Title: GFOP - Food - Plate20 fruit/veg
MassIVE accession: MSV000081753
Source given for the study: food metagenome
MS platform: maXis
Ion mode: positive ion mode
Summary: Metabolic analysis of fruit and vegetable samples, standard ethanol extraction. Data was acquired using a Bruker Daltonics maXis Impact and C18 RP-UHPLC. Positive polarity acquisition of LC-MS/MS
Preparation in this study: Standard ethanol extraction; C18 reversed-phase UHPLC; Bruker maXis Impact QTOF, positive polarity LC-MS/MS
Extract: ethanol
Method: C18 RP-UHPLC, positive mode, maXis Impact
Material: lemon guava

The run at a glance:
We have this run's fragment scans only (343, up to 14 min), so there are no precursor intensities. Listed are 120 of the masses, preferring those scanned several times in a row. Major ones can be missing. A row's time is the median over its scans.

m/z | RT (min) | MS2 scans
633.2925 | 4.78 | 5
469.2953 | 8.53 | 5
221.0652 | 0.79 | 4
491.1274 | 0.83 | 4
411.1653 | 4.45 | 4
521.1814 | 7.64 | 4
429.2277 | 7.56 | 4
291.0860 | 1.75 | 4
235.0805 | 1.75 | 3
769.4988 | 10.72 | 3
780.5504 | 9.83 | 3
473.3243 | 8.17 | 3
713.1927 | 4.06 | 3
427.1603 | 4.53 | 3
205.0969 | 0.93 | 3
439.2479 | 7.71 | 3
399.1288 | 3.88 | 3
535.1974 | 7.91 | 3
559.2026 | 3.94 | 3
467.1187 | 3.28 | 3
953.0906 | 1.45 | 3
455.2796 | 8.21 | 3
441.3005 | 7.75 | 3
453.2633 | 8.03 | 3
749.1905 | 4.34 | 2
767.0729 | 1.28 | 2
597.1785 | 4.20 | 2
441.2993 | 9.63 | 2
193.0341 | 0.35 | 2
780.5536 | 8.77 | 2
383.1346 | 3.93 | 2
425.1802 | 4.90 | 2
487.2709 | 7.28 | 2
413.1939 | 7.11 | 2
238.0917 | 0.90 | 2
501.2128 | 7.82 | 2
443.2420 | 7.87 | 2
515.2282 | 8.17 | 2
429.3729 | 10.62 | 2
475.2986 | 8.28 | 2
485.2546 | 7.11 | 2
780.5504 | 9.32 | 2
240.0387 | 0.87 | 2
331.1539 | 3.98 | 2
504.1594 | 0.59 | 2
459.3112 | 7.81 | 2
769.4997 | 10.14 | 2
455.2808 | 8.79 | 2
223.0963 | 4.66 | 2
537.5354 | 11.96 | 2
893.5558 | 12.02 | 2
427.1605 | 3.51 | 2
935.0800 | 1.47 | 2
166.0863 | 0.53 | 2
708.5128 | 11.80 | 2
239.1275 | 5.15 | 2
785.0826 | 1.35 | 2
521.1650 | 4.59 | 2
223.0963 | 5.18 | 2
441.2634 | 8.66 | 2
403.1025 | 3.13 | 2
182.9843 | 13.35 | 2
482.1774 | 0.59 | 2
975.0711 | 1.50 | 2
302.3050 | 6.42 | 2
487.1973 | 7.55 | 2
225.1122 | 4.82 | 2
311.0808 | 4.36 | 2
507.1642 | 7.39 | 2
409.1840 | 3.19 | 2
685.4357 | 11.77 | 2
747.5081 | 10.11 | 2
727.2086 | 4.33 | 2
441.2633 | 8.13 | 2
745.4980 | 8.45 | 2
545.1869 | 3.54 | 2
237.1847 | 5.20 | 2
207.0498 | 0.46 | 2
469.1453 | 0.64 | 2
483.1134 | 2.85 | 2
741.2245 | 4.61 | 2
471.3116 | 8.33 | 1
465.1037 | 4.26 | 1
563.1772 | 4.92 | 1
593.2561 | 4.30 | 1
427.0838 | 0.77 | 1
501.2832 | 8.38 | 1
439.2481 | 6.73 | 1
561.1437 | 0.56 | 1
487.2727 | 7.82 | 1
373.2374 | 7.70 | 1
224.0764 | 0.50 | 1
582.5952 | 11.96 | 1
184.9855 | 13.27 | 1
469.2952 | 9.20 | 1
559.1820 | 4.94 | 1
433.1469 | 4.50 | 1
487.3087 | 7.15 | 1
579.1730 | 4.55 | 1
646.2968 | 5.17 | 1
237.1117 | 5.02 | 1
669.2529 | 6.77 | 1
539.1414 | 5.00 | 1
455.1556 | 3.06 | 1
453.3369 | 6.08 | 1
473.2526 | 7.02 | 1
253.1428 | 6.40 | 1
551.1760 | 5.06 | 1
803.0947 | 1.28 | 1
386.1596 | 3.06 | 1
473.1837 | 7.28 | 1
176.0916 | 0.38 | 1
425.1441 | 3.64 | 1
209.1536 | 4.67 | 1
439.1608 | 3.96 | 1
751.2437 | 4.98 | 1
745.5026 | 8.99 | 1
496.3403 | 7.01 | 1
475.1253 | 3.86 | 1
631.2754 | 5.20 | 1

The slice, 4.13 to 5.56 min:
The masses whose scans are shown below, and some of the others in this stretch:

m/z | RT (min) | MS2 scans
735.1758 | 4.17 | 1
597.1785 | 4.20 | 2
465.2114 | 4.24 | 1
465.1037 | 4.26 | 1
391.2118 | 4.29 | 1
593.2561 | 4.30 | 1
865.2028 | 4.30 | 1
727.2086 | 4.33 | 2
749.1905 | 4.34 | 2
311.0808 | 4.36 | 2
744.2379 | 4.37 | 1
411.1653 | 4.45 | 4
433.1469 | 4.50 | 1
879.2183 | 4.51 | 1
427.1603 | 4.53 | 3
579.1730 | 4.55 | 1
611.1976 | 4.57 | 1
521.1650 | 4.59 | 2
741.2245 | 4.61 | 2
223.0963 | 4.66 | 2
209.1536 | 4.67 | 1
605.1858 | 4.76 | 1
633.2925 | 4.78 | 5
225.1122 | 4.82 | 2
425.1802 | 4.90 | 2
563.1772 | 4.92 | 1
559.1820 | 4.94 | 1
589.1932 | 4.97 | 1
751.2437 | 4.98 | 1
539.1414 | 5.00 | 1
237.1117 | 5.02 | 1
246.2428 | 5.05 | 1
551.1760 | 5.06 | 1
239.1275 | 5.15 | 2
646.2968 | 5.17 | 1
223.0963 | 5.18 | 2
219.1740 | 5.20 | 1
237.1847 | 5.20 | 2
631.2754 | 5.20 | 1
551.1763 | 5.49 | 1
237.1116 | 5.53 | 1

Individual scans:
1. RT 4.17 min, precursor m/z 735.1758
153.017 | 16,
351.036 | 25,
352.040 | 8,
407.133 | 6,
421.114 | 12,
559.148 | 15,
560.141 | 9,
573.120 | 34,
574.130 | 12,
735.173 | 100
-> Ion formula probably C31H36NaO19+. Confidence 0.58.
Fragment ions:
- 735.173: C31H36NaO19+ precursor
- 573.120: C25H26NaO14+
- 421.114: C20H21O10+
- 351.036: C15H11O10+
- 153.017: C7H5O4+

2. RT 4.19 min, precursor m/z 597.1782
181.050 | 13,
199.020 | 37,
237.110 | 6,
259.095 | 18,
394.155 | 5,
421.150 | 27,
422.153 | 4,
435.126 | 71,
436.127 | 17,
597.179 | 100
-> C25H34NaO15+; most likely C25H34O15 as [M+Na]+. No structure assigned. Confidence 0.87.
Fragment ions:
- 597.179: C25H34NaO15+ precursor
- 435.126: C19H24NaO10+
- 421.150: C21H25O9+
- 199.020: C6H8NaO6+
- 181.050: C9H9O4+

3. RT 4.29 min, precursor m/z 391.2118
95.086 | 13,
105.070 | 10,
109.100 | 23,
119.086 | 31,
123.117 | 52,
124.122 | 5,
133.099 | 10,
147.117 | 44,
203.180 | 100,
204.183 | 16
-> Ion formula probably C22H31O6+. Confidence 0.76.
Fragment ions:
- 203.180: C15H23+
- 147.117: C11H15+
- 123.117: C9H15+
- 119.086: C9H11+
- 109.100: C8H13+
- 105.070: C8H9+
- 95.086: C7H11+

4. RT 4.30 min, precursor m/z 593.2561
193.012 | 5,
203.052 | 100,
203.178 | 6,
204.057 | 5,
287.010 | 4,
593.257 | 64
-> Ion formula probably C28H42NaO12+. Confidence 0.70.
Fragment ions:
- 593.257: C28H42NaO12+ precursor
- 203.052: C6H12NaO6+
- 193.012: C9H5O5+

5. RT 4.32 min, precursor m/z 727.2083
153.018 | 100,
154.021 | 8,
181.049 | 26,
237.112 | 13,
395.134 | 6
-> Ion formula probably C32H39O19+. Confidence 0.57.
Fragment ions:
- 395.134: C19H23O9+
- 237.112: C13H17O4+
- 181.049: C9H9O4+
- 153.018: C7H5O4+

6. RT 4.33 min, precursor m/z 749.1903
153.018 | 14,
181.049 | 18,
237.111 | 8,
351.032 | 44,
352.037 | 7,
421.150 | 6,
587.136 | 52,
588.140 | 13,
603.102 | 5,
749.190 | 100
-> Ion formula probably C32H38NaO19+. Confidence 0.59.
Fragment ions:
- 749.190: C32H38NaO19+ precursor
- 587.136: C26H28NaO14+
- 421.150: C21H25O9+
- 237.111: C13H17O4+
- 181.049: C9H9O4+
- 153.018: C7H5O4+

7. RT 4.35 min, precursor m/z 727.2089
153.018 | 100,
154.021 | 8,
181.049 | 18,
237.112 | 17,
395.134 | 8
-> Ion formula probably C32H39O19+. Confidence 0.57.
Fragment ions:
- 395.134: C19H23O9+
- 237.112: C13H17O4+
- 181.049: C9H9O4+
- 153.018: C7H5O4+

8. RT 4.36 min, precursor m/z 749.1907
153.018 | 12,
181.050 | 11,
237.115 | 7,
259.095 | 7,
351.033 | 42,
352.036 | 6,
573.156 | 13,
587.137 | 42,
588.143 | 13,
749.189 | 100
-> Ion formula probably C32H38NaO19+. Confidence 0.59.
Fragment ions:
- 749.189: C32H38NaO19+ precursor
- 573.156: C26H30NaO13+
- 181.050: C9H9O4+
- 153.018: C7H5O4+

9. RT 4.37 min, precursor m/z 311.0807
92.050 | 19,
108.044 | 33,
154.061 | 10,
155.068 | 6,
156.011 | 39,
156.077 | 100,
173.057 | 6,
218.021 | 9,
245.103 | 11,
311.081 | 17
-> Likely Sulfadimethoxine, COc1cc(NS(=O)(=O)c2ccc(N)cc2)nc(OC)n1 (C12H14N4O4S, [M+H]+). Confidence 0.79.
Candidates for C12H14N4O4S [M+H]+, with the chance of each:
- Sulfadimethoxine, COc1cc(NS(=O)(=O)c2ccc(N)cc2)nc(OC)n1 0.79
- sulphamoprine, COc1cc(OC)nc(NS(=O)(=O)c2ccc(N)cc2)n1 0.09
- Sulfadoxine, COc1ncnc(NS(=O)(=O)c2ccc(N)cc2)c1OC 0.05
- not listed 0.07
Fragment ions:
- 311.081: C12H15N4O4S+ precursor
- 245.103: C12H13N4O2+ (H2O2S lost)
- 218.021: C6H8N3O4S+ from *S(=O)(=O)Nc1cc(OC)nc(OC)n1
- 156.077: C6H10N3O2+ from *Nc1cc(OC)nc(OC)n1
- 156.011: C6H6NO2S+ from *S(=O)(=O)c1ccc(N)cc1
- 154.061: C6H8N3O2+ from *Nc1cc(OC)nc(OC)n1
- 108.044: C6H6NO+
- 92.050: C6H6N+ from *c1ccc(N)cc1

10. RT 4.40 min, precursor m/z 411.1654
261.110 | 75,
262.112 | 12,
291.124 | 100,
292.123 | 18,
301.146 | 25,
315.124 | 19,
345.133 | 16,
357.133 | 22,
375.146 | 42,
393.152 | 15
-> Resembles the [M+H]+ spectrum of Isobiflorin (Cc1cc(=O)c2c(O)cc(O)c(C3OC(CO)C(O)C(O)C3O)c2o1, m/z 355.1024); the precursor differs by +C4H8. Ion C20H27O9+, neutral C20H26O9. The link is tentative.
Fragment ions:
- 393.152: C20H25O8+ (H2O lost)
- 375.146: C20H23O7+ (2 H2O lost)
- 357.133: C20H21O6+ (3 H2O lost)
- 345.133: C19H21O6+
- 315.124: C18H19O5+
- 291.124: C16H19O5+
- 261.110: C15H17O4+

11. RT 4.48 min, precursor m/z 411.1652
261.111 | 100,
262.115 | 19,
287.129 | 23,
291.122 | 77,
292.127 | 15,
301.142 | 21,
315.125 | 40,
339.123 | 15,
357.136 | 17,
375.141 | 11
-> C20H27O9+; most likely C20H26O9 as [M+H]+. No structure assigned. Confidence 1.00.
Candidates for C20H26O9 [M+H]+, with the chance of each:
- CCC(C)c1cc(=O)c2c(O)c(C3OC(CO)C(O)C(O)C3O)c(OC)cc2o1 (in silico) 0.12
- COc1cc2oc(CC(C)O)cc(=O)c2c(C)c1C1OC(CO)C(O)C(O)C1O 0.03
- not listed 0.85
Fragment ions:
- 375.141: C20H23O7+ (2 H2O lost)
- 339.123: C20H19O5+
- 301.142: C18H21O4+
- 291.122: C16H19O5+
- 287.129: C17H19O4+
- 261.111: C15H17O4+

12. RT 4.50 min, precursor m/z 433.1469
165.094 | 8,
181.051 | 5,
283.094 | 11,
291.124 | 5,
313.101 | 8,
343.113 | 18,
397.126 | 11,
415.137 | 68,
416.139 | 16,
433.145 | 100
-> Comes out with scan 10, and the two masses fit one molecule, C20H26O9, as [M+H]+ there and [M+Na]+ here. The ion is then C20H26NaO9+.
Fragment ions:
- 433.145: C20H26NaO9+ precursor
- 415.137: C20H24NaO8+ (H2O lost)
- 343.113: C17H20NaO6+ (C3H6O3 lost)
- 291.124: C16H19O5+

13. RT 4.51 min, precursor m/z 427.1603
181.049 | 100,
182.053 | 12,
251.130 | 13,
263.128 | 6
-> Ranked ion formulas (unconfirmed): C21H23N4O6+ 0.28.

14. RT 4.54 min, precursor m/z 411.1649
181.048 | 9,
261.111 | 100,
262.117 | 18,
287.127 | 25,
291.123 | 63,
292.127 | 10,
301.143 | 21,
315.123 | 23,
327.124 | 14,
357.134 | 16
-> C20H27O9+; most likely C20H26O9 as [M+H]+. No structure assigned. Confidence 1.00.
Candidates for C20H26O9 [M+H]+, with the chance of each:
- CCC(C)c1cc(=O)c2c(O)c(C3OC(CO)C(O)C(O)C3O)c(OC)cc2o1 (in silico) 0.12
- COc1cc2oc(CC(C)O)cc(=O)c2c(C)c1C1OC(CO)C(O)C(O)C1O 0.03
- not listed 0.85
Fragment ions:
- 357.134: C20H21O6+ (3 H2O lost)
- 327.124: C19H19O5+
- 315.123: C18H19O5+
- 301.143: C18H21O4+
- 291.123: C16H19O5+
- 287.127: C17H19O4+
- 261.111: C15H17O4+

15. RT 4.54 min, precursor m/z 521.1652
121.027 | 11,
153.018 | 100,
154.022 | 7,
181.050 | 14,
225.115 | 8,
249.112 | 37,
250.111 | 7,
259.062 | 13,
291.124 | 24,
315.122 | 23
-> Ion formula probably C25H29O12+. Confidence 0.90.
Fragment ions:
- 315.122: C18H19O5+
- 291.124: C16H19O5+
- 249.112: C14H17O4+
- 181.050: C9H9O4+
- 153.018: C7H5O4+

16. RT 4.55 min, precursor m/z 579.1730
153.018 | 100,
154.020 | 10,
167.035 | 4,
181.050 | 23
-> Ion formula probably C27H31O14+. Confidence 0.65.
Fragment ions:
- 181.050: C9H9O4+
- 153.018: C7H5O4+

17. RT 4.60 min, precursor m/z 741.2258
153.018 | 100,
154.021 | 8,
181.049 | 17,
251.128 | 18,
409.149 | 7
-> Ion formula probably C33H41O19+. Confidence 0.73.
Fragment ions:
- 409.149: C20H25O9+
- 251.128: C14H19O4+
- 181.049: C9H9O4+
- 153.018: C7H5O4+

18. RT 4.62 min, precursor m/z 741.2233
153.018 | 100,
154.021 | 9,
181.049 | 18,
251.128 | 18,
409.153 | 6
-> Ion formula probably C33H41O19+. Confidence 0.73.
Fragment ions:
- 409.153: C13H29O14+
- 251.128: C14H19O4+
- 181.049: C9H9O4+
- 153.018: C7H5O4+

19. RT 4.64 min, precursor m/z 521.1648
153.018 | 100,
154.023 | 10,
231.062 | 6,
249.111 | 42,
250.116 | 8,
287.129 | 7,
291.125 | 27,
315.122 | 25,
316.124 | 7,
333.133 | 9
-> Ion formula probably C25H29O12+. Confidence 0.90.
Fragment ions:
- 333.133: C18H21O6+
- 315.122: C18H19O5+
- 287.129: C17H19O4+
- 249.111: C14H17O4+
- 153.018: C7H5O4+

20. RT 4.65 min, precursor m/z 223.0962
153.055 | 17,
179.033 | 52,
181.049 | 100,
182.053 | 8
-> C12H15O4+; most likely C12H14O4 as [M+H]+. No structure assigned. Confidence 0.98.
Fragment ions:
- 181.049: C9H9O4+ (C3H6 lost)
- 179.033: C9H7O4+ (C3H8 lost)
- 153.055: C8H9O3+ (C4H6O lost)

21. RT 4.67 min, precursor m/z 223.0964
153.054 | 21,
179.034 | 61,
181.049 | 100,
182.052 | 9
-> C12H15O4+; most likely C12H14O4 as [M+H]+. No structure assigned. Confidence 0.98.
Fragment ions:
- 181.049: C9H9O4+ (C3H6 lost)
- 179.034: C9H7O4+ (C3H8 lost)
- 153.054: C8H9O3+ (C4H6O lost)

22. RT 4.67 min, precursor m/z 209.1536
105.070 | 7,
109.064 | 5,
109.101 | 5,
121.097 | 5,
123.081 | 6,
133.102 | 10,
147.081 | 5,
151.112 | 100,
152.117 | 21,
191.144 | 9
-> The ion is C13H21O2+. Confidence 0.99.
Fragment ions:
- 151.112: C10H15O+ (C3H6O lost)
- 147.081: C10H11O+
- 123.081: C8H11O+ (C5H10O lost)
- 109.101: C8H13+
- 109.064: C7H9O+
- 105.070: C8H9+

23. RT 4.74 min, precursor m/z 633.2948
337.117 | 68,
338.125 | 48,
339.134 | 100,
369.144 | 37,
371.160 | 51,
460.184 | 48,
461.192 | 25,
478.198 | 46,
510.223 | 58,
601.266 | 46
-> [M+H]+ of C34H40N4O8; best candidate, uncertain: C=CC1=C(C)C(Cc2[nH]c(C3c4[nH]c(CC5NC(=O)C(C)=C5CCO)c(C)c4C(=O)C3C(=O)OC)c(CCC(=O)O)c2C)NC1=O. Confidence 0.64. Likely class: Tetrapyrroles and derivatives.
Candidates for C34H40N4O8 [M+H]+, with the chance of each:
- C=CC1=C(C)C(Cc2[nH]c(C3c4[nH]c(CC5NC(=O)C(C)=C5CCO)c(C)c4C(=O)C3C(=O)OC)c(CCC(=O)O)c2C)NC1=O 0.64
- not listed 0.36
Fragment ions:
- 601.266: C33H37N4O7+ (CH4O lost)
- 460.184: C26H26N3O5+
- 371.160: C20H23N2O5+
- 369.144: C20H21N2O5+
- 339.134: C19H19N2O4+
- 338.125: C16H20NO7+
- 337.117: C19H17N2O4+

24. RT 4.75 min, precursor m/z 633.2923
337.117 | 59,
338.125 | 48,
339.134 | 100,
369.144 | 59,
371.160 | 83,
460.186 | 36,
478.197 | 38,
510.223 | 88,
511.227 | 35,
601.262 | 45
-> [M+H]+ of C34H40N4O8; best candidate, uncertain: C=CC1=C(C)C(Cc2[nH]c(C3c4[nH]c(CC5NC(=O)C(C)=C5CCO)c(C)c4C(=O)C3C(=O)OC)c(CCC(=O)O)c2C)NC1=O. Confidence 0.64.
Candidates for C34H40N4O8 [M+H]+, with the chance of each:
- C=CC1=C(C)C(Cc2[nH]c(C3c4[nH]c(CC5NC(=O)C(C)=C5CCO)c(C)c4C(=O)C3C(=O)OC)c(CCC(=O)O)c2C)NC1=O 0.64
- not listed 0.36
Fragment ions:
- 601.262: C33H37N4O7+ (CH4O lost)
- 371.160: C20H23N2O5+
- 369.144: C20H21N2O5+
- 339.134: C19H19N2O4+
- 337.117: C19H17N2O4+

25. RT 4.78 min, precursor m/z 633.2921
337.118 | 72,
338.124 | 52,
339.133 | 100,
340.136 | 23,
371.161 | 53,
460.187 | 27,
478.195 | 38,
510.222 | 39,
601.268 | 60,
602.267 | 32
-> [M+H]+ of C34H40N4O8; best candidate, uncertain: C=CC1=C(C)C(Cc2[nH]c(C3c4[nH]c(CC5NC(=O)C(C)=C5CCO)c(C)c4C(=O)C3C(=O)OC)c(CCC(=O)O)c2C)NC1=O. Confidence 0.65. Likely class: Tetrapyrroles and derivatives.
Candidates for C34H40N4O8 [M+H]+, with the chance of each:
- C=CC1=C(C)C(Cc2[nH]c(C3c4[nH]c(CC5NC(=O)C(C)=C5CCO)c(C)c4C(=O)C3C(=O)OC)c(CCC(=O)O)c2C)NC1=O 0.65
- not listed 0.35
Fragment ions:
- 601.268: C33H37N4O7+ (CH4O lost)
- 510.222: C27H32N3O7+
- 478.195: C26H28N3O6+
- 339.133: C19H19N2O4+
- 338.124: C16H20NO7+
- 337.118: C19H17N2O4+

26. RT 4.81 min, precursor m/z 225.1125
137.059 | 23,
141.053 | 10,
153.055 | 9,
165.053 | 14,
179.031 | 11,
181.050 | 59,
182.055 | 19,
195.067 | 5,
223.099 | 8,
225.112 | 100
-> C12H17O4+; most likely C12H16O4 as [M+H]+. No structure assigned. Confidence 0.99. Likely class: Organooxygen compounds.
Fragment ions:
- 225.112: C12H17O4+ precursor
- 181.050: C9H9O4+ (C3H8 lost)
- 153.055: C8H9O3+ (C4H8O lost)
- 141.053: C7H9O3+ (C5H8O lost)
- 137.059: C8H9O2+ (C4H8O2 lost)

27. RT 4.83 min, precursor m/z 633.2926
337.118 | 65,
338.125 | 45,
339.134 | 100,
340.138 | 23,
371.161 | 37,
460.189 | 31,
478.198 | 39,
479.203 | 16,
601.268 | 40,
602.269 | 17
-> [M+H]+ of C34H40N4O8; best candidate, uncertain: C=CC1=C(C)C(Cc2[nH]c(C3c4[nH]c(CC5NC(=O)C(C)=C5CCO)c(C)c4C(=O)C3C(=O)OC)c(CCC(=O)O)c2C)NC1=O. Confidence 0.67. Likely class: Tetrapyrroles and derivatives.
Candidates for C34H40N4O8 [M+H]+, with the chance of each:
- C=CC1=C(C)C(Cc2[nH]c(C3c4[nH]c(CC5NC(=O)C(C)=C5CCO)c(C)c4C(=O)C3C(=O)OC)c(CCC(=O)O)c2C)NC1=O 0.67
- not listed 0.33
Fragment ions:
- 601.268: C33H37N4O7+ (CH4O lost)
- 460.189: C31H26NO3+
- 339.134: C19H19N2O4+
- 338.125: C19H18N2O4+•
- 337.118: C19H17N2O4+

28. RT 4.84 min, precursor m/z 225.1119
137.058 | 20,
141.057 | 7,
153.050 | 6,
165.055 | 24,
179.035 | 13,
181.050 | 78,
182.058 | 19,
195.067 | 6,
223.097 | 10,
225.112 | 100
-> C12H17O4+; most likely C12H16O4 as [M+H]+. No structure assigned. Confidence 0.98. Likely class: Organooxygen compounds.
Fragment ions:
- 225.112: C12H17O4+ precursor
- 182.058: C9H10O4+•
- 181.050: C9H9O4+ (C3H8 lost)
- 165.055: C9H9O3+ (C3H8O lost)
- 137.058: C8H9O2+ (C4H8O2 lost)

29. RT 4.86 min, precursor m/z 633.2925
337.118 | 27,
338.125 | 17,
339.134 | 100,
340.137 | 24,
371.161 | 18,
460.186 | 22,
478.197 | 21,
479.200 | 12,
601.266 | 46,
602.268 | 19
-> [M+H]+ of C34H40N4O8; best candidate, uncertain: C=CC1=C(C)C(Cc2[nH]c(C3c4[nH]c(CC5NC(=O)C(C)=C5CCO)c(C)c4C(=O)C3C(=O)OC)c(CCC(=O)O)c2C)NC1=O. Confidence 0.65. Likely class: Tetrapyrroles and derivatives.
Candidates for C34H40N4O8 [M+H]+, with the chance of each:
- C=CC1=C(C)C(Cc2[nH]c(C3c4[nH]c(CC5NC(=O)C(C)=C5CCO)c(C)c4C(=O)C3C(=O)OC)c(CCC(=O)O)c2C)NC1=O 0.65
- not listed 0.35
Fragment ions:
- 601.266: C33H37N4O7+ (CH4O lost)
- 339.134: C19H19N2O4+
- 337.118: C19H17N2O4+

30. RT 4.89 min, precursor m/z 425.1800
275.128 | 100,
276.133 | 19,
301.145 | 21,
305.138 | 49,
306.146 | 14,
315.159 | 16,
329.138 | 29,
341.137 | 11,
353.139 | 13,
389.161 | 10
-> C21H29O9+; most likely C21H28O9 as [M+H]+. No structure assigned. Confidence 0.92.
Fragment ions:
- 389.161: C21H25O7+ (2 H2O lost)
- 353.139: C21H21O5+
- 341.137: C20H21O5+
- 329.138: C19H21O5+
- 315.159: C19H23O4+
- 306.146: C17H22O5+•
- 305.138: C17H21O5+
- 301.145: C18H21O4+
- 275.128: C16H19O4+

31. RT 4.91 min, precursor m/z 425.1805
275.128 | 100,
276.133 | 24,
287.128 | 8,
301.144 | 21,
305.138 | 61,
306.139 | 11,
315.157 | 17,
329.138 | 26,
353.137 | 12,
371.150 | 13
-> C21H29O9+; most likely C21H28O9 as [M+H]+. No structure assigned. Confidence 0.92.
Fragment ions:
- 371.150: C21H23O6+ (3 H2O lost)
- 353.137: C21H21O5+
- 329.138: C19H21O5+
- 315.157: C19H23O4+
- 305.138: C17H21O5+
- 301.144: C18H21O4+
- 287.128: C17H19O4+
- 275.128: C16H19O4+

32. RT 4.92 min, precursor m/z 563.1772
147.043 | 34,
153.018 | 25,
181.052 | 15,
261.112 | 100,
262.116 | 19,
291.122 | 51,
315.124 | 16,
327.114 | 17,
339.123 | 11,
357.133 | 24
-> Ion formula probably C27H31O13+. Confidence 0.65.
Fragment ions:
- 357.133: C20H21O6+
- 339.123: C20H19O5+
- 315.124: C18H19O5+
- 291.122: C16H19O5+
- 261.112: C15H17O4+
- 153.018: C7H5O4+
- 147.043: C9H7O2+

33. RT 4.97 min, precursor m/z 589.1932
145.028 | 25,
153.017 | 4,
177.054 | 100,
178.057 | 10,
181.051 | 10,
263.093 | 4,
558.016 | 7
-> Ion formula probably C29H33O13+. Confidence 0.71.
Fragment ions:
- 263.093: C14H15O5+
- 177.054: C10H9O3+
- 153.017: C7H5O4+
- 145.028: C9H5O2+

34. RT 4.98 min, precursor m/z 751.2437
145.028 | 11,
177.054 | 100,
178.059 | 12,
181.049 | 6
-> Ion formula probably C35H43O18+. Confidence 0.61.
Fragment ions:
- 181.049: C9H9O4+
- 177.054: C10H9O3+
- 145.028: C9H5O2+

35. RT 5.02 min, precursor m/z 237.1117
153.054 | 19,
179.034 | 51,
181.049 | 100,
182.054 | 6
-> C13H17O4+; most likely C13H16O4 as [M+H]+. No structure assigned. Confidence 0.99. Likely class: Organooxygen compounds.
Candidates for C13H16O4 [M+H]+, with the chance of each:
- CC(C)=CCc1c(O)c(C)c(O)c(C=O)c1O (in silico) 0.20
- 2,4-dihydroxy-6-methoxy-3-(3-methylbut-2-enyl)benzaldehyde, COc1cc(O)c(CC=C(C)C)c(O)c1C=O 0.05
- not listed 0.75
Fragment ions:
- 181.049: C9H9O4+ (C4H8 lost)
- 179.034: C9H7O4+ (C4H10 lost)
- 153.054: C8H9O3+ (C5H8O lost)

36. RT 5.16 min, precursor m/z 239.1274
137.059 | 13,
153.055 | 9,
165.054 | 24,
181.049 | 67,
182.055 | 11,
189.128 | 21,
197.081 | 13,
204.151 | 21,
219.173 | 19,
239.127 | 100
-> Ion formula probably C13H19O4+. This spectrum alone may not be enough to confirm it. Confidence 0.76.
Fragment ions:
- 239.127: C13H19O4+ precursor
- 197.081: C10H13O4+ (C3H6 lost)
- 181.049: C9H9O4+ (C4H10 lost)
- 165.054: C9H9O3+ (C4H10O lost)
- 153.055: C8H9O3+ (C5H10O lost)
- 137.059: C8H9O2+

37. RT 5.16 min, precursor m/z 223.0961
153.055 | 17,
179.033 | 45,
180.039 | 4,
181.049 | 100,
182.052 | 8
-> C12H15O4+; most likely C12H14O4 as [M+H]+. No structure assigned. Confidence 0.98.
Fragment ions:
- 181.049: C9H9O4+ (C3H6 lost)
- 179.033: C9H7O4+ (C3H8 lost)
- 153.055: C8H9O3+ (C4H6O lost)

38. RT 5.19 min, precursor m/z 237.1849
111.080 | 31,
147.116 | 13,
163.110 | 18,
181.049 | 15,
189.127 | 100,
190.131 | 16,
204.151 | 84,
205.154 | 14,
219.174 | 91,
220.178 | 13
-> The ion is C15H25O2+. Confidence 1.00. Likely class: Prenol lipids.
Fragment ions:
- 219.174: C15H23O+ (H2O lost)
- 204.151: C14H20O+•
- 189.127: C13H17O+
- 163.110: C11H15O+ (C4H10O lost)
- 147.116: C11H15+ (C4H10O2 lost)
- 111.080: C7H11O+

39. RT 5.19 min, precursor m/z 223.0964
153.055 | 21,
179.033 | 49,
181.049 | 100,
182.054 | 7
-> C12H15O4+; most likely C12H14O4 as [M+H]+. No structure assigned. Confidence 0.98.
Fragment ions:
- 181.049: C9H9O4+ (C3H6 lost)
- 179.033: C9H7O4+ (C3H8 lost)
- 153.055: C8H9O3+ (C4H6O lost)

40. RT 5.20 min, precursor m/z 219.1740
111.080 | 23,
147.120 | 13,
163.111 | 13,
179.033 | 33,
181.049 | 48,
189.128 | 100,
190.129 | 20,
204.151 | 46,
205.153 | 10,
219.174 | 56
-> Ion formula probably C15H23O+. Confidence 0.88.
Candidates for C15H22O [M+H]+, with the chance of each:
- 3,4,4a,8,8-pentamethyl-6,7-dihydro-5H-naphthalen-2-one, CC1=C(C)C2(C)CCCC(C)(C)C2=CC1=O 0.29
- 4,7,7,11-tetramethyltricyclo[6.3.0.01,5]undec-4-en-3-one, CC1=C2CC(C)(C)C3CCC(C)C23CC1=O 0.05
- 5,5,6,8,8-pentamethyl-3,4-dihydro-2H-naphthalen-1-one, CC1=CC(C)(C)C2=C(CCCC2=O)C1(C)C 0.04
- not listed 0.62
Fragment ions:
- 219.174: C15H23O+ precursor
- 204.151: C14H20O+•
- 189.128: C13H17O+ (C2H6 lost)
- 163.111: C11H15O+ (C4H8 lost)
- 111.080: C7H11O+

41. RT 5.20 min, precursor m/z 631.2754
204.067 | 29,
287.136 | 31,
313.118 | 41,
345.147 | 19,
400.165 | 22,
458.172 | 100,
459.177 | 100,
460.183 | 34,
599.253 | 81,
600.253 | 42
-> [M+H]+ of C34H38N4O8; best candidate, uncertain: C=CC1=C(C)C(=Cc2[nH]c(C3c4[nH]c(CC5NC(=O)C(C)=C5CCO)c(C)c4C(=O)C3C(=O)OC)c(CCC(=O)O)c2C)NC1=O. Confidence 0.66.
Candidates for C34H38N4O8 [M+H]+, with the chance of each:
- C=CC1=C(C)C(=Cc2[nH]c(C3c4[nH]c(CC5NC(=O)C(C)=C5CCO)c(C)c4C(=O)C3C(=O)OC)c(CCC(=O)O)c2C)NC1=O 0.66
- C=CC1=C(C)C(c2[nH]c(C3c4[nH]c(Cc5[nH]c(C=O)c(C)c5CCO)c(C)c4C(=O)C3C(=O)OC)c(CCC(=O)O)c2C)NC1=O 0.04
- not listed 0.30
Fragment ions:
- 600.253: C33H36N4O7+•
- 599.253: C33H35N4O7+ (CH4O lost)
- 400.165: C24H22N3O3+
- 345.147: C23H21O3+
- 313.118: C17H17N2O4+
- 204.067: C14H8N2+•

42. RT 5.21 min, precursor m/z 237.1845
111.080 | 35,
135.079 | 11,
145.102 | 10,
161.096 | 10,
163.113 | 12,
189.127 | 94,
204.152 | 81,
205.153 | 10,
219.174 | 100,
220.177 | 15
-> C15H25O2+; most likely C15H24O2 as [M+H]+. No structure assigned. Confidence 0.93. Likely class: Prenol lipids.
Candidates for C15H24O2 [M+H]+, with the chance of each:
- CC1=CC2C(CC1=O)C(C)CC(O)C2C(C)C 0.24
- Carissone, CC1=C2CC(C(C)(C)O)CCC2(C)CCC1=O 0.21
- 11-hydroxyeremophil-1(10)-en-2-one, CC1CC(=O)C=C2CCC(C(C)(C)O)CC21C 0.04
- CC1CC(=O)C2=C1CC(C(C)(C)O)CCC2C 0.03
- not listed 0.48
Fragment ions:
- 219.174: C15H23O+ (H2O lost)
- 189.127: C13H17O+
- 135.079: C9H11O+
- 111.080: C7H11O+

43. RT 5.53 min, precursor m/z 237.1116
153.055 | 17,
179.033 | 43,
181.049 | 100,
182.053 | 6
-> C13H17O4+; most likely C13H16O4 as [M+H]+. No structure assigned. Confidence 0.99. Likely class: Organooxygen compounds.
Candidates for C13H16O4 [M+H]+, with the chance of each:
- CC(C)=CCc1c(O)c(C)c(O)c(C=O)c1O (in silico) 0.20
- 2,4-dihydroxy-6-methoxy-3-(3-methylbut-2-enyl)benzaldehyde, COc1cc(O)c(CC=C(C)C)c(O)c1C=O 0.05
- not listed 0.75
Fragment ions:
- 181.049: C9H9O4+ (C4H8 lost)
- 179.033: C9H7O4+ (C4H10 lost)
- 153.055: C8H9O3+ (C5H8O lost)

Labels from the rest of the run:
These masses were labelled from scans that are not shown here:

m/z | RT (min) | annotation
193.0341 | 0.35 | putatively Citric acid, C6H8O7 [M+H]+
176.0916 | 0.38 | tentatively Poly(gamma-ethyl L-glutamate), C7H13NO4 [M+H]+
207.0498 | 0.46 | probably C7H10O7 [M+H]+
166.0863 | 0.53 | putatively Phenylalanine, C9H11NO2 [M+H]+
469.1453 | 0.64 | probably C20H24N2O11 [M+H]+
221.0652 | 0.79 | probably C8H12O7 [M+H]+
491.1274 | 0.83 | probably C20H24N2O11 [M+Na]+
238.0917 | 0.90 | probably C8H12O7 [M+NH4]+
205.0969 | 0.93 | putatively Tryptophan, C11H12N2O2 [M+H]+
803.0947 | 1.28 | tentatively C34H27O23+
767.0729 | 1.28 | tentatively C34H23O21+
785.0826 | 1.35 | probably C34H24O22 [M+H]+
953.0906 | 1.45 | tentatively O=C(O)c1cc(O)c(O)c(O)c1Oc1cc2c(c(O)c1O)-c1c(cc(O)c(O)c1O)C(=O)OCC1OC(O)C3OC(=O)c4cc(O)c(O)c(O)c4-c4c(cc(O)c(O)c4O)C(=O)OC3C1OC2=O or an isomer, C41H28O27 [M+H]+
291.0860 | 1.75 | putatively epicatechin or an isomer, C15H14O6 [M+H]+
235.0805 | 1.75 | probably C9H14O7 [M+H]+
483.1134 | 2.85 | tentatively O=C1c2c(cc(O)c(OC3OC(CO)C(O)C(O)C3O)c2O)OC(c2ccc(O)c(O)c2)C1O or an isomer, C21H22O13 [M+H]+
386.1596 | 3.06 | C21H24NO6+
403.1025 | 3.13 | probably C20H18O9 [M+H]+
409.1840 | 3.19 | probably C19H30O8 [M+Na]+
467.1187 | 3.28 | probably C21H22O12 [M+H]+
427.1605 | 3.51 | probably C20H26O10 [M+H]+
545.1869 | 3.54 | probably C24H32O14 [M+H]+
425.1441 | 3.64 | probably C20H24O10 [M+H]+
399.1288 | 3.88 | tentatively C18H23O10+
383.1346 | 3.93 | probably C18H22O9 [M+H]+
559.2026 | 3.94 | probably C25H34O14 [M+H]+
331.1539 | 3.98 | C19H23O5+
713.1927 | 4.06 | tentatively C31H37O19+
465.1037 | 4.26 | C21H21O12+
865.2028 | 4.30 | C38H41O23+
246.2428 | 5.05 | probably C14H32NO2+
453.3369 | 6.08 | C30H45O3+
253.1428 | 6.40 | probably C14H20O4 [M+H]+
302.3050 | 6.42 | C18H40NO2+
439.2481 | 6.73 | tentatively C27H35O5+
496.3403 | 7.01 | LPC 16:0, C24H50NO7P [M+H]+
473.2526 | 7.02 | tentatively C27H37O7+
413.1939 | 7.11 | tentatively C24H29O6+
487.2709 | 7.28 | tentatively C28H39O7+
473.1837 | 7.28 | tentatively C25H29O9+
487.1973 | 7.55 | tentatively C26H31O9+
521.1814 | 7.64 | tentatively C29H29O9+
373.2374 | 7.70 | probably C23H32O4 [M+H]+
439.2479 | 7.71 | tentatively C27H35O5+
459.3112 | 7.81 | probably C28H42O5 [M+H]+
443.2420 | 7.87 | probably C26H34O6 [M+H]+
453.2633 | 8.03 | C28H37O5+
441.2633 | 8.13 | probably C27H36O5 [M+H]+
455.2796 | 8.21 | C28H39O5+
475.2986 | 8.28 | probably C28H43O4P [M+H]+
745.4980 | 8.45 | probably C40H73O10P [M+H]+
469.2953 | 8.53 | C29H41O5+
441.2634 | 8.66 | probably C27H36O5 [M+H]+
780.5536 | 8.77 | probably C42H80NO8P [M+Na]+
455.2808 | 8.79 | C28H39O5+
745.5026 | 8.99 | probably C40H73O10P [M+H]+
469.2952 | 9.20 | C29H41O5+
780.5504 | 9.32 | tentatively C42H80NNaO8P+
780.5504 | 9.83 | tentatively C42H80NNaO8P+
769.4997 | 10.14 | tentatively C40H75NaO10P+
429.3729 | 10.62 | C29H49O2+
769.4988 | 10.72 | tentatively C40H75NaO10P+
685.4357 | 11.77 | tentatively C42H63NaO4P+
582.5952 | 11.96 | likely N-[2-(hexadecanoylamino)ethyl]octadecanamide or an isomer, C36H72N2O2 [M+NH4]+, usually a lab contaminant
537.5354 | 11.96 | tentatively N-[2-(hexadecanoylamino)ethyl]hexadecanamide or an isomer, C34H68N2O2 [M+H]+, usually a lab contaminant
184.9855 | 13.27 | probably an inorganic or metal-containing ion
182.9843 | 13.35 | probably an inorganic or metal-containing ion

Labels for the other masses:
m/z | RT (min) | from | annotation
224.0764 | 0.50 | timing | probably [M+NH4]+ of the molecule that gives 207.0498 (C7H10O7)
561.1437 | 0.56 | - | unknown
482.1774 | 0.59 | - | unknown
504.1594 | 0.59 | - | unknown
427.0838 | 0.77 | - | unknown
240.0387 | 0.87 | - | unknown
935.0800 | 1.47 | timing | probably [M+H-H2O]+ of the molecule that gives 953.0906 (C41H28O27)
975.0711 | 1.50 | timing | probably [M+Na]+ of the molecule that gives 953.0906 (C41H28O27)
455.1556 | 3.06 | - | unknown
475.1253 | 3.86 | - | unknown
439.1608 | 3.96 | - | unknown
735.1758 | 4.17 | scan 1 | tentatively C31H36NaO19+
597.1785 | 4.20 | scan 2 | probably C25H34O15 [M+Na]+
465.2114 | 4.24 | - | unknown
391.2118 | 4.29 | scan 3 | tentatively C22H31O6+
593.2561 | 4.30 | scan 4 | tentatively C28H42NaO12+
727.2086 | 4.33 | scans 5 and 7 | tentatively C32H39O19+
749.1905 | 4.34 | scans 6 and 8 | tentatively C32H38NaO19+
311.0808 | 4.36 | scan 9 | likely Sulfadimethoxine, C12H14N4O4S [M+H]+, often an added standard
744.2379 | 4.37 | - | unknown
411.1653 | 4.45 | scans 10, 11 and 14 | probably C20H26O9 [M+H]+
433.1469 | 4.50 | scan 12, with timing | probably [M+Na]+ of the molecule that gives 411.1653 (C20H26O9)
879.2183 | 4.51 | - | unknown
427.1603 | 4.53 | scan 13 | unknown
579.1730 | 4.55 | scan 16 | tentatively C27H31O14+
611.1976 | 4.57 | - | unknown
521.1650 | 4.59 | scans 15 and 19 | tentatively C25H29O12+
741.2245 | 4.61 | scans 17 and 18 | tentatively C33H41O19+
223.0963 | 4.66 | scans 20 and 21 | probably C12H14O4 [M+H]+
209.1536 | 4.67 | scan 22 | C13H21O2+
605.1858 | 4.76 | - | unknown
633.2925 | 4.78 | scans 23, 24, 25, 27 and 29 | tentatively C=CC1=C(C)C(Cc2[nH]c(C3c4[nH]c(CC5NC(=O)C(C)=C5CCO)c(C)c4C(=O)C3C(=O)OC)c(CCC(=O)O)c2C)NC1=O, C34H40N4O8 [M+H]+
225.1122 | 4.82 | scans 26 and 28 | probably C12H16O4 [M+H]+
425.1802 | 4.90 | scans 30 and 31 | probably C21H28O9 [M+H]+
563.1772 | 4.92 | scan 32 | tentatively C27H31O13+
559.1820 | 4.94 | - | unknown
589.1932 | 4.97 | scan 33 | tentatively C29H33O13+
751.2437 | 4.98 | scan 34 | tentatively C35H43O18+
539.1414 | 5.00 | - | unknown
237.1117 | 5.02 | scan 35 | probably C13H16O4 [M+H]+
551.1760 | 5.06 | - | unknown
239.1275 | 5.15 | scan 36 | tentatively C13H19O4+
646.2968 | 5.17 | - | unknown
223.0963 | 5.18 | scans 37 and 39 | probably C12H14O4 [M+H]+
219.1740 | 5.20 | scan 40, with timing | probably [M+H-H2O]+ of the molecule that gives 237.1847 (C15H24O2)
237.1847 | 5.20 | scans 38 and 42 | probably C15H24O2 [M+H]+
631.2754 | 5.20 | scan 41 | tentatively C=CC1=C(C)C(=Cc2[nH]c(C3c4[nH]c(CC5NC(=O)C(C)=C5CCO)c(C)c4C(=O)C3C(=O)OC)c(CCC(=O)O)c2C)NC1=O, C34H38N4O8 [M+H]+
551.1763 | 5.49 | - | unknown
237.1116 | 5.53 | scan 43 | probably C13H16O4 [M+H]+
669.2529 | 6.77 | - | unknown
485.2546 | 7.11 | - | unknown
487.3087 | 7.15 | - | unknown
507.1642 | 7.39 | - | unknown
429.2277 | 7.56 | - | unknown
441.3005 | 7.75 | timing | probably [M+H-H2O]+ of the molecule that gives 459.3112 (C28H42O5)
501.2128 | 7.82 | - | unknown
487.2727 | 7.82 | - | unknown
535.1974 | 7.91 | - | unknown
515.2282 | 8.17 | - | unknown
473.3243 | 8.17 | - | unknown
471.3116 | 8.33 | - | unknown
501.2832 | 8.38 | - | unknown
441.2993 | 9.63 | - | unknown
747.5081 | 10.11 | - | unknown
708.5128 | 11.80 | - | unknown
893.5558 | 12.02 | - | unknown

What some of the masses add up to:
- At 0.46 min, 2 masses probably come from one molecule, C7H10O7: 207.0498 [M+H]+ and 224.0764 [M+NH4]+.
- At 1.45 min, 3 masses probably come from one molecule, tentatively O=C(O)c1cc(O)c(O)c(O)c1Oc1cc2c(c(O)c1O)-c1c(cc(O)c(O)c1O)C(=O)OCC1OC(O)C3OC(=O)c4cc(O)c(O)c(O)c4-c4c(cc(O)c(O)c4O)C(=O)OC3C1OC2=O or an isomer (C41H28O27): 953.0906 [M+H]+, 975.0711 [M+Na]+ and 935.0800 [M+H-H2O]+.
- At 4.45 min, 2 masses probably come from one molecule, C20H26O9: 411.1653 [M+H]+ and 433.1469 [M+Na]+.
- At 5.20 min, 2 masses probably come from one molecule, C15H24O2: 237.1847 [M+H]+ and 219.1740 [M+H-H2O]+.
- At 7.81 min, 2 masses probably come from one molecule, C28H42O5: 459.3112 [M+H]+ and 441.3005 [M+H-H2O]+.